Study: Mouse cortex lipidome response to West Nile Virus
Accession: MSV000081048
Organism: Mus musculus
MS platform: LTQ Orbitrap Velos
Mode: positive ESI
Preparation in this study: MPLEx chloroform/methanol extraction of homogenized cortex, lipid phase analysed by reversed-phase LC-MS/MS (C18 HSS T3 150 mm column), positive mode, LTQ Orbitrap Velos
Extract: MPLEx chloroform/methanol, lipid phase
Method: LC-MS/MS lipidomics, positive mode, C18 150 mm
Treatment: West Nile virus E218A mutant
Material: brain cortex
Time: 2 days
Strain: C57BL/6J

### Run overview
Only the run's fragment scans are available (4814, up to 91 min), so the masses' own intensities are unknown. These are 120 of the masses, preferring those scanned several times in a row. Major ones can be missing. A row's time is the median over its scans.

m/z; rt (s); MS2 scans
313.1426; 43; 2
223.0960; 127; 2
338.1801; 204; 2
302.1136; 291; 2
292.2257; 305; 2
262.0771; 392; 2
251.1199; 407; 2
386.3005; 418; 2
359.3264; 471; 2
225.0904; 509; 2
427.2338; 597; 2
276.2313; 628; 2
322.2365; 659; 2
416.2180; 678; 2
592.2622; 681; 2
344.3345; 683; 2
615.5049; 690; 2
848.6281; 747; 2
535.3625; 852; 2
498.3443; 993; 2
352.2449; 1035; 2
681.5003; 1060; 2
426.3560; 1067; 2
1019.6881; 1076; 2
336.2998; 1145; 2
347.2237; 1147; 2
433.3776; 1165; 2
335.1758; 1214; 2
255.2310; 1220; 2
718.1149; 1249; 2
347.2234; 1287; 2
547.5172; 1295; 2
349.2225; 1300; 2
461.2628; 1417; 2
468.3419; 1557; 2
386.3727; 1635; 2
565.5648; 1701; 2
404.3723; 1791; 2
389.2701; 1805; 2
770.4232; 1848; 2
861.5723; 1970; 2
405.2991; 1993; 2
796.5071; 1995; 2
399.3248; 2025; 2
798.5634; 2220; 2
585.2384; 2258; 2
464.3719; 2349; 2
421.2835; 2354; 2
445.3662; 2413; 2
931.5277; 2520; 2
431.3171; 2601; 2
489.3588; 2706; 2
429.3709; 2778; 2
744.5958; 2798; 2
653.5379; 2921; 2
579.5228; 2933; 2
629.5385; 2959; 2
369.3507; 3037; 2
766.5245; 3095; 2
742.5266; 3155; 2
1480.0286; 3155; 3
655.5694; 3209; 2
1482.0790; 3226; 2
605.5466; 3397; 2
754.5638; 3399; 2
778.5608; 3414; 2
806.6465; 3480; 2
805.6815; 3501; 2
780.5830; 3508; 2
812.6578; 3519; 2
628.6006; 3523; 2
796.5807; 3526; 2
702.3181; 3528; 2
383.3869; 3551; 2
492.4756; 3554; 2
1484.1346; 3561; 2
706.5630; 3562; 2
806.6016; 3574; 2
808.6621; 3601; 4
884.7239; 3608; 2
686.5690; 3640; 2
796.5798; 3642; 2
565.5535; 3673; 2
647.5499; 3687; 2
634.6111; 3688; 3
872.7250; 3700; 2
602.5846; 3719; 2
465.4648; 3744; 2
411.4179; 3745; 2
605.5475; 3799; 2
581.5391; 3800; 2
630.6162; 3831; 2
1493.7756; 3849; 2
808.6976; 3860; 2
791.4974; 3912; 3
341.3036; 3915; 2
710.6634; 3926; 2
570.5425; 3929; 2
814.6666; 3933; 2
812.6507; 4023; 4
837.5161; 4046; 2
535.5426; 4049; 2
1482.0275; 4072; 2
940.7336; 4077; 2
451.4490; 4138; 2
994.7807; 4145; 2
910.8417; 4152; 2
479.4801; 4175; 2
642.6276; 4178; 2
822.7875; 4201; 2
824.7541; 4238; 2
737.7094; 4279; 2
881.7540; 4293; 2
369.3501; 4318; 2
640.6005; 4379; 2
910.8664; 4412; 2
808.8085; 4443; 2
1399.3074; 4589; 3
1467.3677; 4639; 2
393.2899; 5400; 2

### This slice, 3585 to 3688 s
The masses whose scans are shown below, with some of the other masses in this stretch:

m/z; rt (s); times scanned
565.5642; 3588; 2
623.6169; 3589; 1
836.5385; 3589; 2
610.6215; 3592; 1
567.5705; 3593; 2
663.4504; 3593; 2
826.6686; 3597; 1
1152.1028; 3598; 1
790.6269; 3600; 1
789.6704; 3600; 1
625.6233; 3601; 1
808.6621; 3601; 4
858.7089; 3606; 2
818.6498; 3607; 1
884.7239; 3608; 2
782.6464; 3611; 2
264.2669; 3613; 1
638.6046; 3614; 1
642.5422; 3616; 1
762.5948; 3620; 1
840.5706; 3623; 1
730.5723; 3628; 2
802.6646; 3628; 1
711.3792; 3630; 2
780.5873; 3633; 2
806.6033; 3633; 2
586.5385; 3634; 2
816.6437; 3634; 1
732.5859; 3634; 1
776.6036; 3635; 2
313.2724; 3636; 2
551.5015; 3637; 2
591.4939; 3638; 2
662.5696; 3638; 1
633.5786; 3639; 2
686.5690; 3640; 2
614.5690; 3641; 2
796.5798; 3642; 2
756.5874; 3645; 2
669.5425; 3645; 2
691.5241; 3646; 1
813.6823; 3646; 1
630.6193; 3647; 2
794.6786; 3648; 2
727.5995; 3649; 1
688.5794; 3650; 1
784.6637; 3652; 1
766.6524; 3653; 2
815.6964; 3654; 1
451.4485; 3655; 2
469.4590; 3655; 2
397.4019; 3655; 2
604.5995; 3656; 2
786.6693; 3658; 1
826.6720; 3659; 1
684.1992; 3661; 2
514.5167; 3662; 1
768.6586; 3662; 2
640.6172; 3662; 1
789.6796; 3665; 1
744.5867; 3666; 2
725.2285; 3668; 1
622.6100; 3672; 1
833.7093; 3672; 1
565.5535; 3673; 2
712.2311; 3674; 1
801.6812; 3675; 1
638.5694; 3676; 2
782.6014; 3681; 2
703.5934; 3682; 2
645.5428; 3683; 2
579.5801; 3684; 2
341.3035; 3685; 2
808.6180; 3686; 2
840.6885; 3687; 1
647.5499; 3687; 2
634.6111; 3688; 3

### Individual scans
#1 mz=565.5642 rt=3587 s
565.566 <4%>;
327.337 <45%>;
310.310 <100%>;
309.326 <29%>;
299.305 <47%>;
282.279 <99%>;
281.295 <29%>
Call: Likely N-[2-(hexadecanoylamino)ethyl]octadecanamide, CCCCCCCCCCCCCCCCCC(=O)NCCNC(=O)CCCCCCCCCCCCCCC or a close isomer (C36H72N2O2, [M+H]+). Class: Fatty Acyls.
Fragment ions: 565.566 C36H73N2O2+ precursor | 327.337 C20H43N2O+ | 310.310 C20H40NO+ | 309.326 C20H41N2+ | 299.305 C18H39N2O+ | 282.279 C18H36NO+ | 281.295 C18H37N2+

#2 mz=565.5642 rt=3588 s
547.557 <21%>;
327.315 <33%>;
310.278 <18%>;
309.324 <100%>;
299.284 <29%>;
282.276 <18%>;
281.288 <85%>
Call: Tentative composition C36H73N2O2+.

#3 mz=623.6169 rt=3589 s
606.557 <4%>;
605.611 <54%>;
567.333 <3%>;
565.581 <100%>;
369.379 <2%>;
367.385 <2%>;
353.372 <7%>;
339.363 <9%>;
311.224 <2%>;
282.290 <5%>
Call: Likely inorganic or metal-containing ion. This scan alone may not settle the call.

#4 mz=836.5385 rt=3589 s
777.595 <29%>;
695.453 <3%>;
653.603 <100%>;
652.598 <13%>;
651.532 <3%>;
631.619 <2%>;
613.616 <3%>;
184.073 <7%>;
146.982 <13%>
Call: The ion is C46H79NO10P+. This scan alone may not settle the call. Some main peaks are unassigned, so the spectrum may be mixed.

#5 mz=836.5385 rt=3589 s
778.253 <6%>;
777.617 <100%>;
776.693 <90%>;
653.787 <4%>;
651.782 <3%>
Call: Tentative composition C46H79NO10P+. This scan alone may not settle the call. Some main peaks are unassigned, so the spectrum may be mixed.

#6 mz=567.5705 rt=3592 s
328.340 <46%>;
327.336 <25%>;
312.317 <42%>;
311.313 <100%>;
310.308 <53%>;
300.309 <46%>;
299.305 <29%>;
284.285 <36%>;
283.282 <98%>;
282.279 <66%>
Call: The ion is C36H73N2O2+. The selected precursor is its M+2 isotope peak.

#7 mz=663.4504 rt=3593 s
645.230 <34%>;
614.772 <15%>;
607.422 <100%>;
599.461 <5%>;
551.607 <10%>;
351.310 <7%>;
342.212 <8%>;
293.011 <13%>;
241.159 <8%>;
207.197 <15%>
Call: The ion is C42H64O4P+. This scan alone may not settle the call.

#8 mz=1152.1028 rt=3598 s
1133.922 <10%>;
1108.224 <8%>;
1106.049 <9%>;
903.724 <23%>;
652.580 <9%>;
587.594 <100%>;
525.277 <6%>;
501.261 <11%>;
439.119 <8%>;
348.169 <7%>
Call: The ion is C72H144N4NaO4+. This ion alone may not settle the call. Some main peaks are unassigned, so the spectrum may be mixed.

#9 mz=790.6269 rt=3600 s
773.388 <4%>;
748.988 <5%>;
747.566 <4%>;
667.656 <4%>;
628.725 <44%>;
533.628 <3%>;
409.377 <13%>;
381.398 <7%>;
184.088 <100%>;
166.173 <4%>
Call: Tentative composition C44H89NO8P+. Class: Glycerophospholipids.

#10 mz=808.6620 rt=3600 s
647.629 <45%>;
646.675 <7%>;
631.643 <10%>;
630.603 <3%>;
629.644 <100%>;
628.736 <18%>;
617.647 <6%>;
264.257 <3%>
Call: A weak lead: HexCer 42:3;O2, C48H89NO8, [M+H]+. This scan alone may not settle the call.
Fragment ions: 647.629 C43H83O3+

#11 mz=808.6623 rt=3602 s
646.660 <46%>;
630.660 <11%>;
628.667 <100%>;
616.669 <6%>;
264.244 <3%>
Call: The ion is C48H90NO8+. This scan alone may not settle the call.

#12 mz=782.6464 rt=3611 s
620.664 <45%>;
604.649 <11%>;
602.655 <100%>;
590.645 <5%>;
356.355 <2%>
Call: Tentative composition C46H88NO8+. This scan alone may not settle the call.

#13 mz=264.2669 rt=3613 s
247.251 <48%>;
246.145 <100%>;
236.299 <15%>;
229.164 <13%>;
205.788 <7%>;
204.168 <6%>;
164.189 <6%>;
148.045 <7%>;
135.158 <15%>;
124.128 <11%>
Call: The ion is C18H34N+. This ion alone may not settle the call. Some main peaks are unassigned, so the spectrum may be mixed.

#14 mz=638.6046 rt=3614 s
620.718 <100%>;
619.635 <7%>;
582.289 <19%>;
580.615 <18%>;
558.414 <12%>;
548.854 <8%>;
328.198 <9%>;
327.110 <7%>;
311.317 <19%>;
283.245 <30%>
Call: Tentative composition C40H80NO4+. This scan alone may not settle the call.

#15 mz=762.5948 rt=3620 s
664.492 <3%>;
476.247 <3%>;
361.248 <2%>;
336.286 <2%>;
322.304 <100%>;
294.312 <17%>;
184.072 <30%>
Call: Tentative composition C42H85NO8P+.

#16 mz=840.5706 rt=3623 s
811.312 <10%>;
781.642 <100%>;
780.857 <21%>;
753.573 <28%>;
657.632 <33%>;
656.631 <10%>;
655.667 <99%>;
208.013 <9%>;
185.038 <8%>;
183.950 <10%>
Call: Tentative composition C46H83NO10P+. This scan alone may not settle the call.

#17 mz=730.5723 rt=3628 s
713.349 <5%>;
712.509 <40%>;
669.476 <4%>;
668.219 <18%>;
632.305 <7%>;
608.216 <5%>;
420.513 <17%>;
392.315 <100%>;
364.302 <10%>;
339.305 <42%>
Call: Tentative composition C41H81NO7P+. This scan alone may not settle the call.
Fragment ions: 392.315 C24H42NO3+ | 364.302 C26H38N+ | 339.305 C25H39+

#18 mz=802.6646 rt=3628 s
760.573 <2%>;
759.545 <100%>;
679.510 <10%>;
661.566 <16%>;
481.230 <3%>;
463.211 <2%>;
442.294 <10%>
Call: Tentative composition C46H93NO7P+. This scan alone may not settle the call. Some main peaks are unassigned, so the spectrum may be mixed.

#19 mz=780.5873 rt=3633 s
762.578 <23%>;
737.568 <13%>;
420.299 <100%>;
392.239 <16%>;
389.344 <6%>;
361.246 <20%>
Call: Tentative composition C45H83NO7P+.
Fragment ions: 762.578 C45H81NO6P+ (loss of H2O) | 737.568 C43H80NO6P+•

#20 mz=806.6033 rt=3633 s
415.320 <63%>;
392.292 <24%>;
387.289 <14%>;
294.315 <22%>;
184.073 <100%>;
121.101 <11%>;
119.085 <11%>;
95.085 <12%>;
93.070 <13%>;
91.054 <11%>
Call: Tentative composition C47H85NO7P+.
Fragment ions: 415.320 C27H43O3+ | 392.292 C20H43NO4P+ | 387.289 C25H39O3+ | 294.315 C20H40N+ | 184.073 C5H15NO4P+ | 121.101 C9H13+ | 119.085 C9H11+ | 95.085 C7H11+ | 93.070 C7H9+ | 91.054 C7H7+

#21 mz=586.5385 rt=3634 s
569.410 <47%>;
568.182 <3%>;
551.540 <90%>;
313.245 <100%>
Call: The ion is C35H72NO5+. This scan alone may not settle the call. Some main peaks are unassigned, so the spectrum may be mixed.

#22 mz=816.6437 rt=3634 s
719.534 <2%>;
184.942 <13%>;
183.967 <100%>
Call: Tentative composition C46H91NO8P+. This scan alone may not settle the call. Some main peaks are unassigned, so the spectrum may be mixed.

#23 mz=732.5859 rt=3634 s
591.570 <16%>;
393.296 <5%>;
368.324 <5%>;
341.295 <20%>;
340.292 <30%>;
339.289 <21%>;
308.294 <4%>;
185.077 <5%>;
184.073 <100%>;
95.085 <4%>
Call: Tentative composition C41H83NO7P+. Class: Glycerophospholipids.
Fragment ions: 591.570 C39H75O3+ | 339.289 C21H39O3+ | 308.294 C20H38NO+ | 184.073 C5H15NO4P+ | 95.085 C7H11+

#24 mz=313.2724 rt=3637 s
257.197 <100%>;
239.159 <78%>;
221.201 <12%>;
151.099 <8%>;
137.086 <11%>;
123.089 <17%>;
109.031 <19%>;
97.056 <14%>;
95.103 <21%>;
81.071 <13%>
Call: The ion is C19H37O3+. This scan alone may not settle the call. Some main peaks are unassigned, so the spectrum may be mixed.

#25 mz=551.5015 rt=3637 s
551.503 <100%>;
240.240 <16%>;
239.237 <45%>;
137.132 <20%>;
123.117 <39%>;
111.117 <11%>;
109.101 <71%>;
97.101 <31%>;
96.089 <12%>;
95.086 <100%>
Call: The ion is C35H67O4+. Class: Glycerolipids.
Fragment ions: 551.503 C35H67O4+ precursor | 239.237 C16H31O+ | 137.132 C10H17+ | 123.117 C9H15+ | 111.117 C8H15+ | 109.101 C8H13+ | 97.101 C7H13+ | 95.086 C7H11+

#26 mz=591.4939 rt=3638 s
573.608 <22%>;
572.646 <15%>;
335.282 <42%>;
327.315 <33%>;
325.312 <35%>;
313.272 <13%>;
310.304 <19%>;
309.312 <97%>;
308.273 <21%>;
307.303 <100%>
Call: Tentative composition C35H68NaO5+. This ion alone may not settle the call.

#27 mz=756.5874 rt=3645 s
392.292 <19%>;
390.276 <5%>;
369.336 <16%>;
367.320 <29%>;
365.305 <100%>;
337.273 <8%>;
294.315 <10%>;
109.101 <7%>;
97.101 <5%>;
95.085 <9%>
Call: The ion is C43H83NO7P+. Class: Glycerophospholipids.
Fragment ions: 392.292 C20H43NO4P+ | 390.276 C20H41NO4P+ | 369.336 C23H45O3+ | 367.320 C23H43O3+ | 365.305 C23H41O3+ | 337.273 C21H37O3+ | 294.315 C20H40N+ | 109.101 C8H13+ | 97.101 C7H13+ | 95.085 C7H11+

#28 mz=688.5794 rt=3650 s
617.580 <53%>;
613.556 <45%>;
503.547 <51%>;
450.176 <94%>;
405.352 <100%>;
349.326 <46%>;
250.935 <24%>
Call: Tentative composition C43H76NO5+. The selected precursor is its M+2 isotope peak.

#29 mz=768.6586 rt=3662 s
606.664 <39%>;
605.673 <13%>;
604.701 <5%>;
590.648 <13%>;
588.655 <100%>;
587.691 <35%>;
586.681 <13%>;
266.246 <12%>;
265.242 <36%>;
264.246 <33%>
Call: Tentative composition C46H88NO7+. The selected precursor is its M+2 isotope peak.

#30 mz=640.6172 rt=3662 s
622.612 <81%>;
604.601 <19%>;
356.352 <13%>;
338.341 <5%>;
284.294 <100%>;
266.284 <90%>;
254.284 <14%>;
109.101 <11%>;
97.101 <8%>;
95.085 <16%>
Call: A weak lead: Cer 40:0;O3, C40H81NO4, [M+H]+.
Fragment ions: 622.612 C40H80NO3+ (loss of H2O) | 604.601 C40H78NO2+ (loss of 2 H2O) | 356.352 C22H46NO2+ | 338.341 C22H44NO+ | 284.294 C18H38NO+ | 266.284 C18H36N+ | 254.284 C17H36N+ | 109.101 C8H13+ | 97.101 C7H13+ | 95.085 C7H11+

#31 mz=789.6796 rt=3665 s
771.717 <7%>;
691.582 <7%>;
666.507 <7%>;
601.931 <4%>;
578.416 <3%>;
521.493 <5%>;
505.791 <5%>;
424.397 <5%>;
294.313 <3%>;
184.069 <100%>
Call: The ion is C45H94N2O6P+.

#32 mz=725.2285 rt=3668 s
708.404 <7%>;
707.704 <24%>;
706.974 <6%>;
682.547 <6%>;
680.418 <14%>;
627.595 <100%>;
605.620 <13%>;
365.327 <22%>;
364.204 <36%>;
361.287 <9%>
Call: Tentative composition C33H41O18+. This scan alone may not settle the call. Some main peaks are unassigned, so the spectrum may be mixed.

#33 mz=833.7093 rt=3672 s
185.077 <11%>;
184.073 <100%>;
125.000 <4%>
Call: Likely formula C47H97N2O7P ([M+H]+, ion C47H98N2O7P+).
Fragment ions: 184.073 C5H15NO4P+

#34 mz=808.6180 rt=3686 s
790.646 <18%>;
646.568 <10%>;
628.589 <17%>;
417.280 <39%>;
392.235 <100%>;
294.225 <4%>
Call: The ion is C47H87NO7P+. Class: Glycerophospholipids. This scan alone may not settle the call.
Fragment ions: 417.280 C29H37O2+ | 392.235 C22H35NO3P+

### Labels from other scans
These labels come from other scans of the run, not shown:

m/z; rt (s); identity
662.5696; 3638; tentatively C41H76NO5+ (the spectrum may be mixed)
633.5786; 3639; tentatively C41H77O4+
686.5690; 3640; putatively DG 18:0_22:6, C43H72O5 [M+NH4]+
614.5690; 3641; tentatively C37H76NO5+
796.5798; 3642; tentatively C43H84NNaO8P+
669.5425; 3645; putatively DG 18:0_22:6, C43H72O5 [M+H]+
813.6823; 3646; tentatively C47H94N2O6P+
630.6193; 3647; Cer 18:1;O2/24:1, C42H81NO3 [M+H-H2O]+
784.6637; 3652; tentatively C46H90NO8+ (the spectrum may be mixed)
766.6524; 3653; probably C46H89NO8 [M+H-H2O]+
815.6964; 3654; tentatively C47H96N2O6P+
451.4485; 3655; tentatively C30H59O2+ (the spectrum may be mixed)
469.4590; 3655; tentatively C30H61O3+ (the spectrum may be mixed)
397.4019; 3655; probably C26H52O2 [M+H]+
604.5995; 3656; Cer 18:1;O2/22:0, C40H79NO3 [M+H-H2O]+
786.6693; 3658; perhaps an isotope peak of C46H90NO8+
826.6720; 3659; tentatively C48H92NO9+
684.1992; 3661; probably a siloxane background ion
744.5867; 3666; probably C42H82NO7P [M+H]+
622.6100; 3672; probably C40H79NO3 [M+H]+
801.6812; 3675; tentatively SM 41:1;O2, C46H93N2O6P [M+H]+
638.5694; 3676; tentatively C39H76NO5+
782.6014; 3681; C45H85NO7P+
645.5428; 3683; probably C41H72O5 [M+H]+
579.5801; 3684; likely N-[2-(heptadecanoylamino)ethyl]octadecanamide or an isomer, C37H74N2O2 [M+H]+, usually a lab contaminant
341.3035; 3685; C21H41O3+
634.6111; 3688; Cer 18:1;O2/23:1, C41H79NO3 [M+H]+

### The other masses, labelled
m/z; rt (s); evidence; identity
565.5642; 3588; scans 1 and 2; likely N-[2-(hexadecanoylamino)ethyl]octadecanamide or an isomer, C36H72N2O2 [M+H]+, usually a lab contaminant
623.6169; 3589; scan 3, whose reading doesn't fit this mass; not assigned
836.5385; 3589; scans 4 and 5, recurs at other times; probably C46H79NO10P+ (the spectrum may be mixed) (perhaps background, or a peak's tail)
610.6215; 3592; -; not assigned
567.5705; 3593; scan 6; perhaps an isotope peak of C36H73N2O2+
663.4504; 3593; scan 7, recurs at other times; probably C42H64O4P+ (perhaps background, or a peak's tail)
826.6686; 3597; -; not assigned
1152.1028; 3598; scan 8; probably C72H144N4NaO4+ (the spectrum may be mixed)
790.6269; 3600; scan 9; tentatively C44H89NO8P+
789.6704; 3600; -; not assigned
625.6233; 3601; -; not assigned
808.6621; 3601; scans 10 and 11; tentatively HexCer 42:3;O2, C48H89NO8 [M+H]+
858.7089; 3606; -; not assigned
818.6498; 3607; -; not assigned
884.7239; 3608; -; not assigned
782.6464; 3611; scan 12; tentatively C46H88NO8+
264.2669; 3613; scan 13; probably C18H34N+ (the spectrum may be mixed)
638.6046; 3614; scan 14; tentatively C40H80NO4+
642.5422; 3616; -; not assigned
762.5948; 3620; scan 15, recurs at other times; tentatively C42H85NO8P+ (perhaps background, or a peak's tail)
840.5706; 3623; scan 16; tentatively C46H83NO10P+
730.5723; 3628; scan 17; tentatively C41H81NO7P+
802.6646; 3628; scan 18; tentatively C46H93NO7P+ (the spectrum may be mixed)
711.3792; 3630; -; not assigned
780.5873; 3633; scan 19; tentatively C45H83NO7P+
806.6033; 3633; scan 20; tentatively C47H85NO7P+
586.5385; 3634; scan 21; probably C35H72NO5+ (the spectrum may be mixed)
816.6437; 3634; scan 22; tentatively C46H91NO8P+ (the spectrum may be mixed)
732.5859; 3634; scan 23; tentatively C41H83NO7P+
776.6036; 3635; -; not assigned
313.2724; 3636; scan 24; probably C19H37O3+ (the spectrum may be mixed)
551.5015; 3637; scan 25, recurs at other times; C35H67O4+ (perhaps background, or a peak's tail)
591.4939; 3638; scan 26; tentatively C35H68NaO5+
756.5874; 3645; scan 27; C43H83NO7P+
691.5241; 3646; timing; probably [M+Na]+ of the molecule that gives 669.5425 (putatively DG 18:0_22:6)
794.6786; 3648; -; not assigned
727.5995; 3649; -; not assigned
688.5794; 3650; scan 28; perhaps an isotope peak of C43H76NO5+
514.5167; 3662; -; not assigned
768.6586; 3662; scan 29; perhaps an isotope peak of C46H88NO7+
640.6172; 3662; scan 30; tentatively Cer 40:0;O3, C40H81NO4 [M+H]+
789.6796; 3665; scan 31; probably C45H94N2O6P+
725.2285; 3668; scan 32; tentatively C33H41O18+ (the spectrum may be mixed)
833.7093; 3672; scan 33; probably C47H97N2O7P [M+H]+
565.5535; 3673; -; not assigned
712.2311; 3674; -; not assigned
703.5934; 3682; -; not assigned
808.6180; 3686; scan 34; probably C47H87NO7P+
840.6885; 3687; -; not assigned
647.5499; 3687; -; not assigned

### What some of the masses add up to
- At 3645 s, 2 masses probably come from one molecule, putatively DG 18:0_22:6 (C43H72O5): 669.5425 [M+H]+ and 691.5241 [M+Na]+.